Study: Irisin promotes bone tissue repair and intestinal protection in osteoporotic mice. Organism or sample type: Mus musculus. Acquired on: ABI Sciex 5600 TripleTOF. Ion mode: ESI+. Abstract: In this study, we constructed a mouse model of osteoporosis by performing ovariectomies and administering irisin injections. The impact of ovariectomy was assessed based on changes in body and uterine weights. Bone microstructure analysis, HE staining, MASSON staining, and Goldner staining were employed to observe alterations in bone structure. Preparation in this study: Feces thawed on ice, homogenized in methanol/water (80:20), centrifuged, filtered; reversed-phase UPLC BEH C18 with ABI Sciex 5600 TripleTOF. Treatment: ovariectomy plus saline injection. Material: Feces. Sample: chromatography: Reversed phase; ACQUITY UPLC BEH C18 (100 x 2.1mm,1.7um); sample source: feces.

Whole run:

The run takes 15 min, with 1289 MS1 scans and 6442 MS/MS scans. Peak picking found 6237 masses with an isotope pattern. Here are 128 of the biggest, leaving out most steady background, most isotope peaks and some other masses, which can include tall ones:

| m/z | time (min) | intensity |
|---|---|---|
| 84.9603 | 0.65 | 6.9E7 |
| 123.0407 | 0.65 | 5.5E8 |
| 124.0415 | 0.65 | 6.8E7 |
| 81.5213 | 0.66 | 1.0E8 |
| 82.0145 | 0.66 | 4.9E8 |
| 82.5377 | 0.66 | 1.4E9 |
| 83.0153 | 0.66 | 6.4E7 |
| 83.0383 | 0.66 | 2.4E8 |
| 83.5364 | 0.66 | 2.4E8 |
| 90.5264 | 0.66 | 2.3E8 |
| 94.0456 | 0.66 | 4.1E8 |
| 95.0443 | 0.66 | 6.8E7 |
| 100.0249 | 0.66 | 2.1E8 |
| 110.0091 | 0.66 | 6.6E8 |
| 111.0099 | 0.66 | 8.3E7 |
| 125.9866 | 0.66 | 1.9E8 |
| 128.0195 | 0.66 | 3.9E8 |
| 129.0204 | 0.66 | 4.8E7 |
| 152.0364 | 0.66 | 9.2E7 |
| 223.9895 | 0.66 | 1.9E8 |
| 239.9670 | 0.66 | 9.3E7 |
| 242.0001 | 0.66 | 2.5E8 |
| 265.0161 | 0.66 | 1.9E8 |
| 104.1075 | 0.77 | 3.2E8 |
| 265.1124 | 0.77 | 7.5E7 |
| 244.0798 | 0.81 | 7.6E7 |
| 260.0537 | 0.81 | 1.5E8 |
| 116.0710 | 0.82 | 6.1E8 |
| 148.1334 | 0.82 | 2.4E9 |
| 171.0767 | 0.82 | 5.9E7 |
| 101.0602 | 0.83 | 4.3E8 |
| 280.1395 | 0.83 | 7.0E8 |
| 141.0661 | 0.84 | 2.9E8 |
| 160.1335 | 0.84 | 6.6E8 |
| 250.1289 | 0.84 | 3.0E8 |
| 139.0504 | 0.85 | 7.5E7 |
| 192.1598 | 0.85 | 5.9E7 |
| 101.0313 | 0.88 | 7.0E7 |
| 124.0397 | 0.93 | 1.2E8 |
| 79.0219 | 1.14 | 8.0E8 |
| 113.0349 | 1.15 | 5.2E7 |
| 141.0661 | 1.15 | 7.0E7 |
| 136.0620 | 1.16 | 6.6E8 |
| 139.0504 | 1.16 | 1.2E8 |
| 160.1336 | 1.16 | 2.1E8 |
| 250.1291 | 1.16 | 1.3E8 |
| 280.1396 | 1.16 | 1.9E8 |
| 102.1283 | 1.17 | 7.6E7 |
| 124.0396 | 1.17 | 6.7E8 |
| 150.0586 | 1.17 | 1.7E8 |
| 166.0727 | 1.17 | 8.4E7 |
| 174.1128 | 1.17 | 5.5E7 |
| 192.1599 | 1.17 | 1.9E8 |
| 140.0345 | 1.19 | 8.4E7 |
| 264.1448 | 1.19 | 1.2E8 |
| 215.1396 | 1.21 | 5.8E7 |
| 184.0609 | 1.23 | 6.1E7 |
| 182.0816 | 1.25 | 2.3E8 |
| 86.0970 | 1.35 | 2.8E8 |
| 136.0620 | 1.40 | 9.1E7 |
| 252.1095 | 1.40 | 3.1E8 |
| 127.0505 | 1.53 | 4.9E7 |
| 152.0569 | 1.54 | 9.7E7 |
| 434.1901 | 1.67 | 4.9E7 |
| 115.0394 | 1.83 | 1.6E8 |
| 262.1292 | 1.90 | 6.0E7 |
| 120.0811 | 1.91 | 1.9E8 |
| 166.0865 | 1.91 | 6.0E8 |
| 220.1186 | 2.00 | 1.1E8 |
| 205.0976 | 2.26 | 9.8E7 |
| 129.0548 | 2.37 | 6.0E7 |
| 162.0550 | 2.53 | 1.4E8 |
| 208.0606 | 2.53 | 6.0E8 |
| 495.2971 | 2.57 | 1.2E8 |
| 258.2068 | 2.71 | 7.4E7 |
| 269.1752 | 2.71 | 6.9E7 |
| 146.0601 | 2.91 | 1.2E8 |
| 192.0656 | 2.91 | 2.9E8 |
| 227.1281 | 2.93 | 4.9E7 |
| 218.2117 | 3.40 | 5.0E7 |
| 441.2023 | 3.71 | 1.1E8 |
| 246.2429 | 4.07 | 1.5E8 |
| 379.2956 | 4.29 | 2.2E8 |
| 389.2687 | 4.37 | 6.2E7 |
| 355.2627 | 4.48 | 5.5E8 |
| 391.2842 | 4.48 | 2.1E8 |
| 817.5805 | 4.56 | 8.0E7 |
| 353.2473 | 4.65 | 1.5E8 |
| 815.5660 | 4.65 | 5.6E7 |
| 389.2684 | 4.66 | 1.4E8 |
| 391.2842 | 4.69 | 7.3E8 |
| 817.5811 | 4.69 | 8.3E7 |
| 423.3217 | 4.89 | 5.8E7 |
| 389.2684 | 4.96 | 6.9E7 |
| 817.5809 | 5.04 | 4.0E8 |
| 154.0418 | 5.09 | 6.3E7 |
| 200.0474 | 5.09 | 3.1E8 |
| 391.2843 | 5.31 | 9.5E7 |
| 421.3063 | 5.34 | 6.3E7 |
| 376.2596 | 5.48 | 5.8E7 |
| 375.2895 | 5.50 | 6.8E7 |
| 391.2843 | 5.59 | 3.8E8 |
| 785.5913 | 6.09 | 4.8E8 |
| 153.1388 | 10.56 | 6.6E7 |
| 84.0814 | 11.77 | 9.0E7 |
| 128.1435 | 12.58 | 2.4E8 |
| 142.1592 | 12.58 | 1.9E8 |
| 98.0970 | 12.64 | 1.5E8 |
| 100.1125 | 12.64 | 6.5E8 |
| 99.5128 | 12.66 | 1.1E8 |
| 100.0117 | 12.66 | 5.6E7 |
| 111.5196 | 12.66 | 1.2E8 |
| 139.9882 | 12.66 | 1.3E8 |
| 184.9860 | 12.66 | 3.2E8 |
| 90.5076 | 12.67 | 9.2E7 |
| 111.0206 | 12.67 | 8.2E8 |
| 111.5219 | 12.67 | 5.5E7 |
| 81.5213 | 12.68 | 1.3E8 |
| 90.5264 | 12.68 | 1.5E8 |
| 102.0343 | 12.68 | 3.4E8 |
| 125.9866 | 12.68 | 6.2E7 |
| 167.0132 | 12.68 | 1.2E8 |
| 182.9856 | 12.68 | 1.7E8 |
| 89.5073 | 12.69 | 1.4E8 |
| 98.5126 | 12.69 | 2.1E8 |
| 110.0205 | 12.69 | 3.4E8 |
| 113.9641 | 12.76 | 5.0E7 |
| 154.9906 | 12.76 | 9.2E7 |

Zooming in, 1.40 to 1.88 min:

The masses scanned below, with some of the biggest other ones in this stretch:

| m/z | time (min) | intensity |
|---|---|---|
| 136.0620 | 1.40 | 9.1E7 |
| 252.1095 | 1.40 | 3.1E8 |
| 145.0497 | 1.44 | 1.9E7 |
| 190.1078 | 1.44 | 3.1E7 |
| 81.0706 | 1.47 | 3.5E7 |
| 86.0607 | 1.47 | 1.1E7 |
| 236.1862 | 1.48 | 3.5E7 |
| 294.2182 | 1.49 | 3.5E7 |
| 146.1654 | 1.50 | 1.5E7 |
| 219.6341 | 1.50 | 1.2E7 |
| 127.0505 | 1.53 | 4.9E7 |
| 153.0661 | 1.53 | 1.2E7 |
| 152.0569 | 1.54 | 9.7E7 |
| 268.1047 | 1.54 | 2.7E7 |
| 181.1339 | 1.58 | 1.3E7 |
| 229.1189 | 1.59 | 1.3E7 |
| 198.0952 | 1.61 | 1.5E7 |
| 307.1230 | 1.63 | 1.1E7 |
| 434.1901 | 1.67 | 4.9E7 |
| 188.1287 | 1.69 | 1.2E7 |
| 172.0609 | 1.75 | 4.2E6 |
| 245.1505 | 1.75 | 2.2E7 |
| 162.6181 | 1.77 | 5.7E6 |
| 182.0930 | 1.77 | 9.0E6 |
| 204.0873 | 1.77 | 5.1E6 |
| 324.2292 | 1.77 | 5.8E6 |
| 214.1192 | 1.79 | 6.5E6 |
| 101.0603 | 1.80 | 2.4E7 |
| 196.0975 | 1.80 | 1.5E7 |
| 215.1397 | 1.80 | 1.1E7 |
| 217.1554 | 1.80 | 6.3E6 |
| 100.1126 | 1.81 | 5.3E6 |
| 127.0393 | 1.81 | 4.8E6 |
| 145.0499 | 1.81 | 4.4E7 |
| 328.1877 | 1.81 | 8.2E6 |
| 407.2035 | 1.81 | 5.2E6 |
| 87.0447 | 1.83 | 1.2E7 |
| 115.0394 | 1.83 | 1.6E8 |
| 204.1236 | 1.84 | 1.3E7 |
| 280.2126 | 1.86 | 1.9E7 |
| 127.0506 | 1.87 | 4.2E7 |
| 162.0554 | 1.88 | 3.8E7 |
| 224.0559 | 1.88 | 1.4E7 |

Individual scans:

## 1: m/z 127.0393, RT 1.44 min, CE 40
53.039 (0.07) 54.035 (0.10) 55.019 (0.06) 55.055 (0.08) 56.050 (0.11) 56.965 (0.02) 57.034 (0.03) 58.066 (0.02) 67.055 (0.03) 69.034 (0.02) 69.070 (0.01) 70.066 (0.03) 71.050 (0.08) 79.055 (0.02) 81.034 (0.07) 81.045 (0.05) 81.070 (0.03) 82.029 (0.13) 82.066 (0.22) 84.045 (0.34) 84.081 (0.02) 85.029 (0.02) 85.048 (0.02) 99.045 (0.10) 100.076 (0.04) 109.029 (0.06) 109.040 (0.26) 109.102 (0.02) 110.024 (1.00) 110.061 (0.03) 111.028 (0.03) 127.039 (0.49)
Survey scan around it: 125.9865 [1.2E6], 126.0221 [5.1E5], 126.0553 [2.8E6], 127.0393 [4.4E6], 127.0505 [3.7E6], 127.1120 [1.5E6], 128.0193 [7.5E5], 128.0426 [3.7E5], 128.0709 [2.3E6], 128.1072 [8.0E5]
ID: The ion is C6H7O3+. A better scan would help confirm this. The spectrum may be mixed.

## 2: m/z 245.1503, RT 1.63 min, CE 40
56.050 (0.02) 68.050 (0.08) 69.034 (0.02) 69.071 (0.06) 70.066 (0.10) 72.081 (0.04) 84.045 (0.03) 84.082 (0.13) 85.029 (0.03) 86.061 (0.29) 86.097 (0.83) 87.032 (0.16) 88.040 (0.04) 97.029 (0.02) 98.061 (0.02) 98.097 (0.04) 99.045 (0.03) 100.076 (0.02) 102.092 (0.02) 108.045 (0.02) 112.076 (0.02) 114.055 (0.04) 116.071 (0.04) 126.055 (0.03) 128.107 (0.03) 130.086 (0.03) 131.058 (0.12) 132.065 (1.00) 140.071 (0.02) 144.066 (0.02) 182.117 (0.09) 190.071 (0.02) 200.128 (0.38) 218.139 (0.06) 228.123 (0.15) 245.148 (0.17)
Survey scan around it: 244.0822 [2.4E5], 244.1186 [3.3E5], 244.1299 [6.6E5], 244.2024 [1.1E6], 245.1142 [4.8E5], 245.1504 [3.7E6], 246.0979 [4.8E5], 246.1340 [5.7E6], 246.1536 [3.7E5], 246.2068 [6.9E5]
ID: Fragments: 200.128 C10H18NO3+, 132.065 C5H10NO3+, 86.097 C5H12N+. C11H21N2O4+; most likely C11H20N2O4 as [M+H]+. No structure assigned.
Candidates for C11H20N2O4 [M+H]+, with the chance of each:
  isoleucyl-hydroxyproline, CCC(C)C(N)C(=O)N1CC(O)CC1C(=O)O, p=10%
  CC(C)CC(N)C(=O)N1CC(O)CC1C(=O)O, p=10%
  something else, p=80%

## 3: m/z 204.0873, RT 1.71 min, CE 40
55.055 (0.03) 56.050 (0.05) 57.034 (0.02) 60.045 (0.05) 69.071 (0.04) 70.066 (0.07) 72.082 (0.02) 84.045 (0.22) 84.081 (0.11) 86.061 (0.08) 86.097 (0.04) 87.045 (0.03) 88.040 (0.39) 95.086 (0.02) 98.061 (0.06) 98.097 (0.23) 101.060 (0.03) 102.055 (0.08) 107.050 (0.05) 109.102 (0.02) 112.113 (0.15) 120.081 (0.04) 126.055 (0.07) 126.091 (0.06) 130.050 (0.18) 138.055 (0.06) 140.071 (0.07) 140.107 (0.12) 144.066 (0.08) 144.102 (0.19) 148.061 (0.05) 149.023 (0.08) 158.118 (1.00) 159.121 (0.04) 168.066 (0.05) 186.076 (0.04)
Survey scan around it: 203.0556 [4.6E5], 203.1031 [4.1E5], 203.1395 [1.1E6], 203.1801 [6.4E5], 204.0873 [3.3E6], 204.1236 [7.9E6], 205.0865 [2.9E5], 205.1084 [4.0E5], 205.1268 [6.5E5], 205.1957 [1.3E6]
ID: The ion is C8H14NO5+. Class: Carboxylic acids and derivatives. The spectrum may be mixed.

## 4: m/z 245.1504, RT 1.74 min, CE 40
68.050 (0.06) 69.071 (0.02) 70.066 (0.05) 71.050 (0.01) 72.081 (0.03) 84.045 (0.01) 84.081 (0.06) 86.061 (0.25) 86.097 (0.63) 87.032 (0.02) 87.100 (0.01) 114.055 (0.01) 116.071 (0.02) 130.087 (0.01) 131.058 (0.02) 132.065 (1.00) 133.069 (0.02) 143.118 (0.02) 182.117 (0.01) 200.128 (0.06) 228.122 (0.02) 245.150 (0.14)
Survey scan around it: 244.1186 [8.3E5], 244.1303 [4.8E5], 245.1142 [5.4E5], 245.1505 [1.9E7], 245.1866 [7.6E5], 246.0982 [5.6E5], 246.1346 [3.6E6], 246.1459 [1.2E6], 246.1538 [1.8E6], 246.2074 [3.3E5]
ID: Tentatively CC(C)CC(N)C(=O)N1CC(O)CC1C(=O)O or a related isomer (C11H20N2O4, [M+H]+).

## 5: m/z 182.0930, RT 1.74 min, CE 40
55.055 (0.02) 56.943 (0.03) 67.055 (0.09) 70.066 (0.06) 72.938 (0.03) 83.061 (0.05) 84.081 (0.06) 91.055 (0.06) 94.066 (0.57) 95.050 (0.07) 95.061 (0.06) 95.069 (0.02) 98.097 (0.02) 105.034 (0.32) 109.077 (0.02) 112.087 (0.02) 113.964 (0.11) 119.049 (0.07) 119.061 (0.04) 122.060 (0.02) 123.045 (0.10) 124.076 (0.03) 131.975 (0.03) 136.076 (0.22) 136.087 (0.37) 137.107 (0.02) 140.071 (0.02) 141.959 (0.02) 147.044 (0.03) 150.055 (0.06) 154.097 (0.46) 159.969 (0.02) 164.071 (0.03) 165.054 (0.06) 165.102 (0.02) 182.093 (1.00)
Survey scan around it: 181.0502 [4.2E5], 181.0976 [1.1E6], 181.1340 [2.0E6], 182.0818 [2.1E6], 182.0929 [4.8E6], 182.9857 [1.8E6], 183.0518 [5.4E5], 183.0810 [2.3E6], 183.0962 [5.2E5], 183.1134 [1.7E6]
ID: Assigned ions: 154.097 C7H12N3O+, 136.087 C7H10N3+, 94.066 C6H8N+. The ion is C8H12N3O2+. Possibly formed in the source.

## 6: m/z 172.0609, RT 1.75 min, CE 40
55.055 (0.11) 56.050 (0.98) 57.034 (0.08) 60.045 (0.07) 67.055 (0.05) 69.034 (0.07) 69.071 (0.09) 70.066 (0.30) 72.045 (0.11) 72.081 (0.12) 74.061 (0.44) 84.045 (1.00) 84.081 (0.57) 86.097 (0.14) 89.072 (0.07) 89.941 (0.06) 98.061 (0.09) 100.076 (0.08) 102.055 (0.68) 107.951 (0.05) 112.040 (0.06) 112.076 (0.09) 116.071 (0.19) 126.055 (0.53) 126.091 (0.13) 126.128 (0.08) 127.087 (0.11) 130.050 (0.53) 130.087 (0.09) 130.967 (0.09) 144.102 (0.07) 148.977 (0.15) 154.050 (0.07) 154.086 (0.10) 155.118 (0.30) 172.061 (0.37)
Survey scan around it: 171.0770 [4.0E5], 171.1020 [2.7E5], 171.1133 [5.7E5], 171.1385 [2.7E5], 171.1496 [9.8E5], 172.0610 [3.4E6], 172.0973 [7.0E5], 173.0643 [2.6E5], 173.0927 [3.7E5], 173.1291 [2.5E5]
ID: The ion is C7H10NO4+.
Candidates, with the chance of each:
  CC(=O)C(=O)NC(C(=O)O)C(C)O as [M+H-H2O]+ (in silico), p=9%
  2-oxo-N-[(3S)-2-oxooxolan-3-yl]propanamide, CC(=O)C(=O)NC1CCOC1=O as [M+H]+, p=7%
  3-hydroxy-2-(prop-2-ynoylamino)butanoic acid, C#CC(=O)NC(C(=O)O)C(C)O as [M+H]+, p=3%
  something else, p=81%

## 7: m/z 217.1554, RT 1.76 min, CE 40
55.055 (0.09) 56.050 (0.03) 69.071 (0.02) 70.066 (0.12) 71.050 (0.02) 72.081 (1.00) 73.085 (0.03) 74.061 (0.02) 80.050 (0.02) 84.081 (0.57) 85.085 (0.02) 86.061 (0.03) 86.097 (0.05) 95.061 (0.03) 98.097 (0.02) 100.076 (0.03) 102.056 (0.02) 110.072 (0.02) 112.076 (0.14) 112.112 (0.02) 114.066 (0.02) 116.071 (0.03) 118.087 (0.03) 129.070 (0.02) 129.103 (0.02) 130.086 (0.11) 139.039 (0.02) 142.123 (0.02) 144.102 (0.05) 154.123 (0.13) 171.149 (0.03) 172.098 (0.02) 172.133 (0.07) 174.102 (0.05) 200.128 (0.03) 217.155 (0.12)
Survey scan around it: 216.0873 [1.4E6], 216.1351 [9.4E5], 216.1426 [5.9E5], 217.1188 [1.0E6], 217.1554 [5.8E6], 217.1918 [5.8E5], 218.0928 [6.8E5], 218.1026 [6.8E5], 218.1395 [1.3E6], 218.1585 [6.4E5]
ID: C10H21N2O3+; most likely C10H20N2O3 as [M+H]+. No structure assigned.

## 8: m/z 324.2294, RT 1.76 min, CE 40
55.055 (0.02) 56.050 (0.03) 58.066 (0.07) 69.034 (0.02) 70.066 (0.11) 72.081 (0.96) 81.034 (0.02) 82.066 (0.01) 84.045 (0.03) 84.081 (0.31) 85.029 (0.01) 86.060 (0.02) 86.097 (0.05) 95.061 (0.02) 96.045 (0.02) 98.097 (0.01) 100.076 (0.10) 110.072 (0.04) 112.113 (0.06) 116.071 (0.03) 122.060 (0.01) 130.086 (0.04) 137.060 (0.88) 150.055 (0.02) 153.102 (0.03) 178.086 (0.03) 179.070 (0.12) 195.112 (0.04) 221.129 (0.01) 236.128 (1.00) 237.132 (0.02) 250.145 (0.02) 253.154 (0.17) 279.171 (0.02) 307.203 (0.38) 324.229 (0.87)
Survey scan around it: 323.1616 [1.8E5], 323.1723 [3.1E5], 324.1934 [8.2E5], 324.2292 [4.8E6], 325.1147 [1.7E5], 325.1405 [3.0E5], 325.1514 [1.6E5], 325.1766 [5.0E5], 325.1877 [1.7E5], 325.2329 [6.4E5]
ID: C17H30N3O3+; most likely C17H29N3O3 as [M+H]+. No structure assigned.
Candidates for C17H29N3O3 [M+H]+, with the chance of each:
  COc1cc(CCC(=O)NCCCCNCCCN)ccc1O (in silico), p=8%
  COc1cc(CCC(=O)NCCCNCCCCN)ccc1O (in silico), p=6%
  COc1ccc(CCC(=O)NCCCNCCCCN)cc1O (in silico), p=3%
  something else, p=83%

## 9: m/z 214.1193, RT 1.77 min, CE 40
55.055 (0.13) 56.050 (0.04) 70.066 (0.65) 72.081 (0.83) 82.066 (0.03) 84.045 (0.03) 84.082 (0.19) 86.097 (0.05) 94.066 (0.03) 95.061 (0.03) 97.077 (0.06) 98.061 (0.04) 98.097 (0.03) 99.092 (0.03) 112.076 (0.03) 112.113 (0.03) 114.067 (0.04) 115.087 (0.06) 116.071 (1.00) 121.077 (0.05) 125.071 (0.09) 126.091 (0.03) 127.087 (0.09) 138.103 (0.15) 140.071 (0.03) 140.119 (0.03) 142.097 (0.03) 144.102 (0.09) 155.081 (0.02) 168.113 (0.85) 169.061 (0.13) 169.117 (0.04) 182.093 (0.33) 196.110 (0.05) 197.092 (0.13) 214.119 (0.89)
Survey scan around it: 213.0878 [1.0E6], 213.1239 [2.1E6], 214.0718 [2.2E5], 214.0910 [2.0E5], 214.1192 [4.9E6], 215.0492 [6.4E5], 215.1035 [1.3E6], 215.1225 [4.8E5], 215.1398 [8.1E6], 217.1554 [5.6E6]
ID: Assigned ions: 168.113 C8H14N3O+, 116.071 C5H10NO2+, 72.081 C4H10N+, 70.066 C4H8N+. C9H16N3O3+; most likely C9H15N3O3 as [M+H]+. No structure assigned.
Candidates for C9H15N3O3 [M+H]+, with the chance of each:
  CC(C)C(NC(=O)C=CC(=N)N)C(=O)O (in silico), p=13%
  something else, p=87%

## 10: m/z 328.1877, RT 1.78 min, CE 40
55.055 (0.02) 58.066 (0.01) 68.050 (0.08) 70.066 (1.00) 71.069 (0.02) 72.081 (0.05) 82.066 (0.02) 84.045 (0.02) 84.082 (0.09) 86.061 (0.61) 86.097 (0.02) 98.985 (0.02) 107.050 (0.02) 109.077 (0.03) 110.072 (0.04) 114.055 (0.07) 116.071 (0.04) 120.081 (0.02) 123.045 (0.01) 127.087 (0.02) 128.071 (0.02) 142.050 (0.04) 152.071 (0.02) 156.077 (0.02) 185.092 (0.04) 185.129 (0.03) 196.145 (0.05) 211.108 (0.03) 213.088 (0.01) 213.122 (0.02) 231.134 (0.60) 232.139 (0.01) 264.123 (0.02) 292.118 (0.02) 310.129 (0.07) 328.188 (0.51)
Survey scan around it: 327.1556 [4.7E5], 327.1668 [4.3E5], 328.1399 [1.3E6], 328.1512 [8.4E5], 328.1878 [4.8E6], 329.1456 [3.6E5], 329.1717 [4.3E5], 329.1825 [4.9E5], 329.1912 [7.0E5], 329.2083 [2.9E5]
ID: C15H26N3O5+; most likely C15H25N3O5 as [M+H]+. No structure assigned.
Candidates for C15H25N3O5 [M+H]+, with the chance of each:
  CC(C)C(NC(=O)C1CC(O)CN1C(=O)C1CCCN1)C(=O)O (in silico), p=20%
  something else, p=80%

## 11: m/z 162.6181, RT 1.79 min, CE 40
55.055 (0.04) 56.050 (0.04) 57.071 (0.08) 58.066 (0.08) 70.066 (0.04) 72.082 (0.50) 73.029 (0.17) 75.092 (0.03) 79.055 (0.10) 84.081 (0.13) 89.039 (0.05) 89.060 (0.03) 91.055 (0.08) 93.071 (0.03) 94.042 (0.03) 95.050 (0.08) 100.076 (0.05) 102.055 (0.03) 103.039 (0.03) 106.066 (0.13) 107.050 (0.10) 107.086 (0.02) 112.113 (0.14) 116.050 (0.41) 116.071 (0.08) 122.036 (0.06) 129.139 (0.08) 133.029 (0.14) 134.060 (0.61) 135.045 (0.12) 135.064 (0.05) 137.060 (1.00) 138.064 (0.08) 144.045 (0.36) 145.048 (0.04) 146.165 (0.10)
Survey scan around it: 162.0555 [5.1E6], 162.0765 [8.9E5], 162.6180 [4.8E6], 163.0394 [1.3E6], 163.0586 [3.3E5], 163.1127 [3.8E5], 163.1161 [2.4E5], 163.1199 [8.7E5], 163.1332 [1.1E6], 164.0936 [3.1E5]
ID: Unassigned. The spectrum may be mixed.

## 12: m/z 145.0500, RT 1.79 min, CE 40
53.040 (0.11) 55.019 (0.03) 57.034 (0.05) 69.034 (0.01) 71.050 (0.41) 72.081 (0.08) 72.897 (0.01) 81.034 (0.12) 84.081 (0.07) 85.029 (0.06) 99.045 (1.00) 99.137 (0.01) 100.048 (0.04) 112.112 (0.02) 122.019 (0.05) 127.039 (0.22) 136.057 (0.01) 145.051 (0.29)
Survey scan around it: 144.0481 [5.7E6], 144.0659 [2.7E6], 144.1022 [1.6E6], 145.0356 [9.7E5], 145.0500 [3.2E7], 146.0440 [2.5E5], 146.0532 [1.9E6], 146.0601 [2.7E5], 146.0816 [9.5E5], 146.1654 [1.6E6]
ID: Assigned ions: 127.039 C6H7O3+, 99.045 C5H7O2+, 71.050 C4H7O+. The ion is C6H9O4+.

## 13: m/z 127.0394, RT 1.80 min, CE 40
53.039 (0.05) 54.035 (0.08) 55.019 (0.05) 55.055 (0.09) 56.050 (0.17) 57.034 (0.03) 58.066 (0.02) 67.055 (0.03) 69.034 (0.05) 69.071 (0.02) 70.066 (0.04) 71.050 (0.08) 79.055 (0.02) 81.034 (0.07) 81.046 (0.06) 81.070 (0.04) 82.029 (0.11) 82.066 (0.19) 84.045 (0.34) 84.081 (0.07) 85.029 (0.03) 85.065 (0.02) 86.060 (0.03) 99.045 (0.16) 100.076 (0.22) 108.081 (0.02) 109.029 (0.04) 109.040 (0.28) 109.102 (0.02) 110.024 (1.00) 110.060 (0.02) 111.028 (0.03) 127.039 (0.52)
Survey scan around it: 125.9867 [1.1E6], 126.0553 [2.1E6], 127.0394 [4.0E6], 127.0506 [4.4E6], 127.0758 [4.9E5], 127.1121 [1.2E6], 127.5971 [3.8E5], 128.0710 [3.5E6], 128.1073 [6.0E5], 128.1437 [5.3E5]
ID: The ion is C6H7O3+. The spectrum may be mixed.

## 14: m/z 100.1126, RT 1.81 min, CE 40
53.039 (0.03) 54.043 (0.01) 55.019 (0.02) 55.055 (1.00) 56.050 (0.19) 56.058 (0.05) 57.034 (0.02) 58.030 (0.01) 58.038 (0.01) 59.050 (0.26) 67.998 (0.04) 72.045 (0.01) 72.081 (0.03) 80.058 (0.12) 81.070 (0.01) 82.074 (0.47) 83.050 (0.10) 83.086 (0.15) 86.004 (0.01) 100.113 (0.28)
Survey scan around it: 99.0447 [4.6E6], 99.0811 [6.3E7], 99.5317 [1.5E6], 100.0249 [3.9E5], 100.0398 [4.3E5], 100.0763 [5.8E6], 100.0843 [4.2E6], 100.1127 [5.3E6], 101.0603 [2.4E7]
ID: C6H14N+; most likely C6H13N as [M+H]+. No structure assigned.
Candidates for C6H13N [M+H]+, with the chance of each:
  Hexamethyleneimine, C1CCCNCC1, p=14%
  Cyclohexylamine, NC1CCCCC1, p=5%
  CC1CCCCN1, p=5%
  something else, p=76%

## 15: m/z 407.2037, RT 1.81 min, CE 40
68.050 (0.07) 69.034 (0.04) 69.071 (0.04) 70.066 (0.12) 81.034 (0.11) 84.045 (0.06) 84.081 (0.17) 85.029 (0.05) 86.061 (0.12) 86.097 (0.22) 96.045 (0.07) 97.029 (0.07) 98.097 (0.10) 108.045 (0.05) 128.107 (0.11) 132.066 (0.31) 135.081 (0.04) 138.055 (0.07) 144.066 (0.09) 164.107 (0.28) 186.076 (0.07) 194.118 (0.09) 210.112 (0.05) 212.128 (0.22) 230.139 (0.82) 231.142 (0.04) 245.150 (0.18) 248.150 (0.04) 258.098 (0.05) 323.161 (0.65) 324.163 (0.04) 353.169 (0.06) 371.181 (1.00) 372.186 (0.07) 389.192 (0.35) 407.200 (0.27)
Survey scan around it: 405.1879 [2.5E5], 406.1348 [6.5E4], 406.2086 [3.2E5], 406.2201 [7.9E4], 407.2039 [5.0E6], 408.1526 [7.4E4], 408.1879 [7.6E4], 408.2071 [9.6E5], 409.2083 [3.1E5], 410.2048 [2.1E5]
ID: C17H31N2O9+; most likely C17H30N2O9 as [M+H]+. No structure assigned.

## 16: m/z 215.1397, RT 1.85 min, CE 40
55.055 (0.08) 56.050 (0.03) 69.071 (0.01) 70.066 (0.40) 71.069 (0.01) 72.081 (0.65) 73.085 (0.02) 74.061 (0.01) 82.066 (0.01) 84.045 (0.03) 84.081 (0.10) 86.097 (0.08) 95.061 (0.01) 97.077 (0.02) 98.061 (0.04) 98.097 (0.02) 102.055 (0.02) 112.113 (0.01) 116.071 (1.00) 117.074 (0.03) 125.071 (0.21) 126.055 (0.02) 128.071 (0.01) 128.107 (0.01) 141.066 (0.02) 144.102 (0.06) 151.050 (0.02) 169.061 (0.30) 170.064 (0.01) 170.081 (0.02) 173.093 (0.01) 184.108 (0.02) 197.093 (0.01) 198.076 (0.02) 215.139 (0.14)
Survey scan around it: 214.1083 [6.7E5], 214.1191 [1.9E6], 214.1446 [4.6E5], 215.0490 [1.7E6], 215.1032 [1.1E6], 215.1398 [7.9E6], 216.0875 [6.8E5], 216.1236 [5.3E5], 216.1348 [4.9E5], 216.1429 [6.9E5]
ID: Assigned product ions: 125.071 C6H9N2O+, 116.071 C5H10NO2+, 72.081 C4H10N+, 70.066 C4H8N+. The ion is C10H19N2O3+.

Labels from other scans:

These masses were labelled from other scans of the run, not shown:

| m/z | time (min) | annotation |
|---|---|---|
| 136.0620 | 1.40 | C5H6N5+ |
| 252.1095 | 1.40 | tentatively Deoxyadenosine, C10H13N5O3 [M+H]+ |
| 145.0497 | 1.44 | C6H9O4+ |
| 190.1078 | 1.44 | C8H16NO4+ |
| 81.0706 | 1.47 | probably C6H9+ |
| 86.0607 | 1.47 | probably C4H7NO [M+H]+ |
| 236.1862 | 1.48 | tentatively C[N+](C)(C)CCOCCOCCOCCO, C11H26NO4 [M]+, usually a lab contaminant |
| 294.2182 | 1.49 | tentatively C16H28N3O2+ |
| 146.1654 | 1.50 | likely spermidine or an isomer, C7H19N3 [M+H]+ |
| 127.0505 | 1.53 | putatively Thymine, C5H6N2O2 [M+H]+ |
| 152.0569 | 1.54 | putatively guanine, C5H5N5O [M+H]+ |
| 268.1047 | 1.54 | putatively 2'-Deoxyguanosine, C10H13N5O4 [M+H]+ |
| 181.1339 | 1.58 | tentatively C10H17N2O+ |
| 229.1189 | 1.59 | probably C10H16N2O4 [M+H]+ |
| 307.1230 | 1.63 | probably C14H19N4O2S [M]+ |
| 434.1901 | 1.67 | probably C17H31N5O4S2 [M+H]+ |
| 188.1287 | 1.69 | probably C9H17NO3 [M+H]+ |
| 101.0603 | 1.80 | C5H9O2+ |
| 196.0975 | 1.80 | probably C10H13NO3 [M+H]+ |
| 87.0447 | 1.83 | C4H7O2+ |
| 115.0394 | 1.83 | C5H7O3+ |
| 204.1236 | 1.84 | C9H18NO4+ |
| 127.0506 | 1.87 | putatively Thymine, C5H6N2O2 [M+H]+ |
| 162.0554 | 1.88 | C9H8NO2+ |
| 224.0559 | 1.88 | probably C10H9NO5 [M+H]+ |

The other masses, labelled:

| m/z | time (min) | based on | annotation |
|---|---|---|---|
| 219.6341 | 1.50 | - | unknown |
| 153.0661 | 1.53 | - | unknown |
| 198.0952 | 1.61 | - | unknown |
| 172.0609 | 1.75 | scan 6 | C7H10NO4+ |
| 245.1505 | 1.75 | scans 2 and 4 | tentatively CC(C)CC(N)C(=O)N1CC(O)CC1C(=O)O or an isomer, C11H20N2O4 [M+H]+ |
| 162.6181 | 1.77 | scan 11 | unknown |
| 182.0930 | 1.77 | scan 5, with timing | C8H12N3O2+, probably an in-source fragment of the molecule that gives 214.1192 (C9H15N3O3) |
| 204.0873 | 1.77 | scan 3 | C8H14NO5+ (the spectrum may be mixed) |
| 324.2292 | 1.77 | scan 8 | probably C17H29N3O3 [M+H]+ |
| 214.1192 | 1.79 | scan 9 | probably C9H15N3O3 [M+H]+ |
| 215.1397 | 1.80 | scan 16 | C10H19N2O3+ |
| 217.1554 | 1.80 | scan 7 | probably C10H20N2O3 [M+H]+ |
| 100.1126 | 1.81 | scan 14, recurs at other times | probably C6H13N [M+H]+ (perhaps background, or a peak's tail) |
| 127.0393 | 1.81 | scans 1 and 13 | probably C6H7O3+ (the spectrum may be mixed) |
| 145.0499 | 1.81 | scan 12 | C6H9O4+ |
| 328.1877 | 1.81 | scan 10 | probably C15H25N3O5 [M+H]+ |
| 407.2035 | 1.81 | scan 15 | probably C17H30N2O9 [M+H]+ |
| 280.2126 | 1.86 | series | probably a PEG-type polymer or detergent, in a series 44.026 Da apart in neutral mass |

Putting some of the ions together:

- At 1.79 min, 2 masses probably come from one molecule, C9H15N3O3: 214.1192 [M+H]+ and 182.0930 fragment.